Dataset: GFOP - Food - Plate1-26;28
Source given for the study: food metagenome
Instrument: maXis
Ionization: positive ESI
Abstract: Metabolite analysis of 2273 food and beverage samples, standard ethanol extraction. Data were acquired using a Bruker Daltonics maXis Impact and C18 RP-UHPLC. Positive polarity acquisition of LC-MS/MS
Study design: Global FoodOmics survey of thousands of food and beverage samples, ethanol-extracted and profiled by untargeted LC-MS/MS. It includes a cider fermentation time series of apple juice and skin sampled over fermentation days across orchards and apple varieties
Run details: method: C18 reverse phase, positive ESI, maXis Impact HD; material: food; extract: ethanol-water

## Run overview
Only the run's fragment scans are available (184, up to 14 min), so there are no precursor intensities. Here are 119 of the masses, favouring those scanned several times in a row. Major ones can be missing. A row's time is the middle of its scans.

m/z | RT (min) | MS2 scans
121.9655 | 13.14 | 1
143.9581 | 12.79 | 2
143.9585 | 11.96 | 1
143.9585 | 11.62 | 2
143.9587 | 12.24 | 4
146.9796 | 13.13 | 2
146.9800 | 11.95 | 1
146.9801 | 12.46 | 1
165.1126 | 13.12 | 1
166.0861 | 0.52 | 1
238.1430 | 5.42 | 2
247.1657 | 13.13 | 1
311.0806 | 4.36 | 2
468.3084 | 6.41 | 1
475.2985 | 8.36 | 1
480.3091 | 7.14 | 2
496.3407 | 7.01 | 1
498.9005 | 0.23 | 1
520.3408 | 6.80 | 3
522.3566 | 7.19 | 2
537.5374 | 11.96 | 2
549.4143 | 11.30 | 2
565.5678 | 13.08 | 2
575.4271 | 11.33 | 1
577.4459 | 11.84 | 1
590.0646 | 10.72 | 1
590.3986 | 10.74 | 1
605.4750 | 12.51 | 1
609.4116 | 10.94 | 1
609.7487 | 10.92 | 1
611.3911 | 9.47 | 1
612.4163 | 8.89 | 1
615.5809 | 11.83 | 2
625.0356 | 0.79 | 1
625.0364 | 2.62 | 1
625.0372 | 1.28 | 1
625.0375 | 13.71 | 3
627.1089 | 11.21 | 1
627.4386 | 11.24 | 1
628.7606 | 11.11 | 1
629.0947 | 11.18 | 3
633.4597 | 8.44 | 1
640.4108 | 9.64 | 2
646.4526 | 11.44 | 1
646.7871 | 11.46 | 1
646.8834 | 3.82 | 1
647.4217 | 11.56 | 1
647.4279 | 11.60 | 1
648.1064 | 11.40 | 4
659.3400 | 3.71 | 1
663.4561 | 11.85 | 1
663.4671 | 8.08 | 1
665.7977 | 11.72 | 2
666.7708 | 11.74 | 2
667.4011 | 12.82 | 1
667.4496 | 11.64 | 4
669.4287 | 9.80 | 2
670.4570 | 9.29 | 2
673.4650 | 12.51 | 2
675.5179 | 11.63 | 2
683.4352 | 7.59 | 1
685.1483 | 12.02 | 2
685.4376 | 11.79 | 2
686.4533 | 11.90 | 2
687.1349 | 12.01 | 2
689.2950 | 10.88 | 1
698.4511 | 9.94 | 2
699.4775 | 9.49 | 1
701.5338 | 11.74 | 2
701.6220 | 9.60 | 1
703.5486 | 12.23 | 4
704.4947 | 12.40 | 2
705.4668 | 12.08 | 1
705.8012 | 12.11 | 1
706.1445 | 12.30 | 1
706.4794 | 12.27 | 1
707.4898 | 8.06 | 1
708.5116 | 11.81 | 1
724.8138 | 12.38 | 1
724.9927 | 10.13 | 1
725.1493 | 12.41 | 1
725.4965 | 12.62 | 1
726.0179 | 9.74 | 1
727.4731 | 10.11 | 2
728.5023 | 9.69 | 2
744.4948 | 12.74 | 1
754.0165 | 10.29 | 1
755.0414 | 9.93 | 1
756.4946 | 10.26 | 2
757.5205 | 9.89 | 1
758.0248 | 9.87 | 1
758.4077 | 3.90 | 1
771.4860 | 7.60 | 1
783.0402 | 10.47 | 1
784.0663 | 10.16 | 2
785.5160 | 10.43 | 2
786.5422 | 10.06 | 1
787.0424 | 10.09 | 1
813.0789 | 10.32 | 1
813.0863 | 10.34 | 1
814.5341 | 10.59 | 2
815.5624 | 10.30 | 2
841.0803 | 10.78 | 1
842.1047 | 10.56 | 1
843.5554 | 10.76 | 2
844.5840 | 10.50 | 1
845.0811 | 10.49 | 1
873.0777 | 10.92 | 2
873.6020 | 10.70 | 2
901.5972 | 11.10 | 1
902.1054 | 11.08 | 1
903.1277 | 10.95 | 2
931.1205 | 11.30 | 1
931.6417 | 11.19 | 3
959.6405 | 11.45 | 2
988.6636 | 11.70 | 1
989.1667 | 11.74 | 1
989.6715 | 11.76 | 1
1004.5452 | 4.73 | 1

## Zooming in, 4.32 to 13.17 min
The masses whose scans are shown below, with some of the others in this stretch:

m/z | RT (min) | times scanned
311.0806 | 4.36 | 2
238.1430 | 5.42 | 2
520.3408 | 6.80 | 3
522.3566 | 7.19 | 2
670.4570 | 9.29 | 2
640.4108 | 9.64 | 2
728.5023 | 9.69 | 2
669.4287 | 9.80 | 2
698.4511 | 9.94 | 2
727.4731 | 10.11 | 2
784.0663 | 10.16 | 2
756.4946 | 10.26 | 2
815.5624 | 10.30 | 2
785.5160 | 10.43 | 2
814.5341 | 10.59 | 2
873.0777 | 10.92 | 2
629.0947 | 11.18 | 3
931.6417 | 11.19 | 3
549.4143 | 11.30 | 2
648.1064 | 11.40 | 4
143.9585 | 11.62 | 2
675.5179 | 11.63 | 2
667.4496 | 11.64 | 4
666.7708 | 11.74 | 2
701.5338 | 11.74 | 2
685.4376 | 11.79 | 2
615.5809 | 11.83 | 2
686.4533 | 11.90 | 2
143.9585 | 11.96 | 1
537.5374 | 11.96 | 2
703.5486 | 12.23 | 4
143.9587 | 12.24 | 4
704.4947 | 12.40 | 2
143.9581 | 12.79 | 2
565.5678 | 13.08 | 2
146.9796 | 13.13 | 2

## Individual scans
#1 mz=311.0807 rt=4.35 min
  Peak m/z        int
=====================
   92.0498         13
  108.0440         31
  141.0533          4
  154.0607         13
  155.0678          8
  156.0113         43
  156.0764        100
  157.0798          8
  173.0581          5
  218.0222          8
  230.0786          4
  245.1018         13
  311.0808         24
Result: Likely Sulfadimethoxine, COc1cc(NS(=O)(=O)c2ccc(N)cc2)nc(OC)n1 (C12H14N4O4S, [M+H]+). (p = 0.79). Class: Benzene and substituted derivatives.
Chance of each structure for C12H14N4O4S [M+H]+:
  Sulfadimethoxine, COc1cc(NS(=O)(=O)c2ccc(N)cc2)nc(OC)n1 (79%)
  sulphamoprine, COc1cc(OC)nc(NS(=O)(=O)c2ccc(N)cc2)n1 (9%)
  Sulfadoxine, COc1ncnc(NS(=O)(=O)c2ccc(N)cc2)c1OC (5%)
  not listed (7%)
Fragment ions:
  92.0498 C6H6N+ from *c1ccc(N)cc1
  108.0440 C6H6NO+
  154.0607 C6H8N3O2+ from *Nc1cc(OC)nc(OC)n1
  156.0113 C6H6NO2S+ from *S(=O)(=O)c1ccc(N)cc1
  156.0764 C6H10N3O2+ from *Nc1cc(OC)nc(OC)n1
  218.0222 C6H8N3O4S+ from *S(=O)(=O)Nc1cc(OC)nc(OC)n1
  245.1018 C12H13N4O2+
  311.0808 precursor

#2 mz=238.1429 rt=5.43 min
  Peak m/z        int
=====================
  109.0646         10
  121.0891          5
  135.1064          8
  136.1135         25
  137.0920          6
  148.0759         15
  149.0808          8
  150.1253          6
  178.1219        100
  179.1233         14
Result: C13H20NO3+; most likely C13H19NO3 as [M+H]+. No structure assigned. (p = 0.85).
Fragment ions:
  109.0646 C7H9O+
  148.0759 C9H10NO+
  178.1219 C11H16NO+

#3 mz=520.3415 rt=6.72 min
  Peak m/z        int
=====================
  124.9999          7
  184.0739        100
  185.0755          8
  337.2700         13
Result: Likely the lipid LPC 18:2 (C26H50NO7P, [M+H]+). (p = 0.84).
Fragment ions:
  124.9999 C2H6O4P+
  184.0739 C5H15NO4P+

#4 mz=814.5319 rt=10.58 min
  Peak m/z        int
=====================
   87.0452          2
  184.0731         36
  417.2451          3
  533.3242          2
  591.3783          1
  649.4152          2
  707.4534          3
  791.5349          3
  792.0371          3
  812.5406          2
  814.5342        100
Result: Ion formula probably C45H78NNaO8P+. This ion alone may not settle the call. (p = 0.73).
Fragment ions:
  649.4152 C35H63NaO7P+
  814.5342 precursor

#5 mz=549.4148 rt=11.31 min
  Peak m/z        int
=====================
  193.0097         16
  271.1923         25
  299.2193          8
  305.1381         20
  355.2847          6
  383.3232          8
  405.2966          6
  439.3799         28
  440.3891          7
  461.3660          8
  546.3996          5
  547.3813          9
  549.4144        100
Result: Ion formula C31H58NaO6+; adduct and structure open. A better scan would help confirm this.

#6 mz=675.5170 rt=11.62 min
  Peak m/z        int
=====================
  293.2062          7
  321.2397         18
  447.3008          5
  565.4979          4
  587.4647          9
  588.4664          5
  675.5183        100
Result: Ion formula probably C39H72NaO7+.
Fragment ions:
  293.2062 C16H30NaO3+
  565.4979 C37H66NaO2+
  675.5183 precursor

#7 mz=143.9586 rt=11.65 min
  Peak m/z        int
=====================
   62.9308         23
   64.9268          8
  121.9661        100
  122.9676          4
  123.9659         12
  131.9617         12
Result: Likely inorganic or metal-containing ion. (p = 0.80)

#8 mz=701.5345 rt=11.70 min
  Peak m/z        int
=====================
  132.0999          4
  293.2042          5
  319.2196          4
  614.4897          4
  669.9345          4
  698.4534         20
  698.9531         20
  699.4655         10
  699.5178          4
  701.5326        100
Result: Ion formula probably C41H74NaO7+. A better scan would help confirm this.

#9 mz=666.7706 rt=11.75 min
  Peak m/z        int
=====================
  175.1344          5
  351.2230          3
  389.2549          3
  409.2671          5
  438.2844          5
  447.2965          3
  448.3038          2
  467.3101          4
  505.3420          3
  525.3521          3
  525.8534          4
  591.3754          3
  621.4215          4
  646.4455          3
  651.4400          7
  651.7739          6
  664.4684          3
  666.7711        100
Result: Likely inorganic or metal-containing ion. A better scan would help confirm this. (p = 0.71)

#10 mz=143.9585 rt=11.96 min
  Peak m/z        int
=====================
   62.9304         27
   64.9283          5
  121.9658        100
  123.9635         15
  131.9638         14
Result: Likely inorganic or metal-containing ion. (p = 0.80)

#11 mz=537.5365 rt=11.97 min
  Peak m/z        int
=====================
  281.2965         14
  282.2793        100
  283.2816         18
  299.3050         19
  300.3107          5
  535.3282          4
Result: Tentatively N-[2-(hexadecanoylamino)ethyl]hexadecanamide, CCCCCCCCCCCCCCCC(=O)NCCNC(=O)CCCCCCCCCCCCCCC or a related isomer (C34H68N2O2, [M+H]+). (p = 0.68). Class: Fatty Acyls.
Fragment ions:
  281.2965 C18H37N2+
  282.2793 C18H36NO+
  299.3050 C18H39N2O+

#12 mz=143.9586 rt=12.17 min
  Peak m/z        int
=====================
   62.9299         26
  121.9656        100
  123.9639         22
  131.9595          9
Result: Likely inorganic or metal-containing ion. (p = 0.80)

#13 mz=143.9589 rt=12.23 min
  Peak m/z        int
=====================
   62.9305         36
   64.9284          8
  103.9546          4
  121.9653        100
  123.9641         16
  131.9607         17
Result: Likely inorganic or metal-containing ion. (p = 0.80)

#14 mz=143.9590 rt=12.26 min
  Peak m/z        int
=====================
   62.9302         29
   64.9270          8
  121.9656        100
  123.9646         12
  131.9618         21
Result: Likely inorganic or metal-containing ion. (p = 0.80)

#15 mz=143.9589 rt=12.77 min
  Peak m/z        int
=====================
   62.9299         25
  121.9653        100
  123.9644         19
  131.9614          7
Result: Likely inorganic or metal-containing ion. (p = 0.80)

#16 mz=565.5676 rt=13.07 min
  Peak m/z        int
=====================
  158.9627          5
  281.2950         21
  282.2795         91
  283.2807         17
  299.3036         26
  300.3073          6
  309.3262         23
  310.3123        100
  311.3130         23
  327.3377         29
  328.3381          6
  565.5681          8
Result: Ion formula probably C36H73N2O2+. This spectrum alone may not be enough to confirm it. (p = 0.83).
Chance of each structure for C36H72N2O2 [M+H]+:
  N-[2-(hexadecanoylamino)ethyl]octadecanamide, CCCCCCCCCCCCCCCCCC(=O)NCCNC(=O)CCCCCCCCCCCCCCC (11%)
  CCCCCCCCCCCCCCCC(=O)NCCN(CC)C(=O)CCCCCCCCCCCCCCC (in silico) (5%)
  not listed (84%)
Fragment ions:
  281.2950 C18H37N2+
  282.2795 C18H36NO+
  299.3036 C18H39N2O+
  309.3262 C20H41N2+
  327.3377 C20H43N2O+
  565.5681 precursor

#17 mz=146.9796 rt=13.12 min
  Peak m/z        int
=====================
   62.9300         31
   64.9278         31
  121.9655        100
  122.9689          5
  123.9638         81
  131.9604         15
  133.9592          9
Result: Likely inorganic or metal-containing ion. (p = 0.80)

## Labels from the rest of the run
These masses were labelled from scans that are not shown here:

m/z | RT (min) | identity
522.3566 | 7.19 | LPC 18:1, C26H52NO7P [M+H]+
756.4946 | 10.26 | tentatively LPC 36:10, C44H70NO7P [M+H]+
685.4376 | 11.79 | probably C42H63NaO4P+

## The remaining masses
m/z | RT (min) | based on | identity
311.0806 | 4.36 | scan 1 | likely Sulfadimethoxine, C12H14N4O4S [M+H]+, often an added standard
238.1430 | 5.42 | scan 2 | probably C13H19NO3 [M+H]+
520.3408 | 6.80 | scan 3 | likely LPC 18:2, C26H50NO7P [M+H]+
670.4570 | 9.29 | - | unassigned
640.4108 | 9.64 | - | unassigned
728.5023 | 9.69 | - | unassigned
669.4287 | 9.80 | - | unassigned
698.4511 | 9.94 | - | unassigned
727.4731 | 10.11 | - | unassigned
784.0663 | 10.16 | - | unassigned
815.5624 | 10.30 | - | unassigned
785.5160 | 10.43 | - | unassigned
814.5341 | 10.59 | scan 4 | tentatively C45H78NNaO8P+
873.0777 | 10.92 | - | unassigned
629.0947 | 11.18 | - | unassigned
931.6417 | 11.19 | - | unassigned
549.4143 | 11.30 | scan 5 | probably C31H58NaO6+
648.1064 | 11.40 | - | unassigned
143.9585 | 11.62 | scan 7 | probably an inorganic or metal-containing ion
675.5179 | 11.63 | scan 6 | tentatively C39H72NaO7+
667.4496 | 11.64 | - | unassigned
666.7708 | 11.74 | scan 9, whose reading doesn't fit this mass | unassigned
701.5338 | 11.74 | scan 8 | tentatively C41H74NaO7+
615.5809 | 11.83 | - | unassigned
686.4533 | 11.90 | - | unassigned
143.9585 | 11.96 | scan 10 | probably an inorganic or metal-containing ion
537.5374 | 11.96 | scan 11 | tentatively N-[2-(hexadecanoylamino)ethyl]hexadecanamide or an isomer, C34H68N2O2 [M+H]+, usually a lab contaminant
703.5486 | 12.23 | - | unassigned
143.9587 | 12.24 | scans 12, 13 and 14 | probably an inorganic or metal-containing ion
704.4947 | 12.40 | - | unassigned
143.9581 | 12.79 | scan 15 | probably an inorganic or metal-containing ion
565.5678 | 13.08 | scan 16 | tentatively C36H73N2O2+
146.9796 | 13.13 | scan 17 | probably an inorganic or metal-containing ion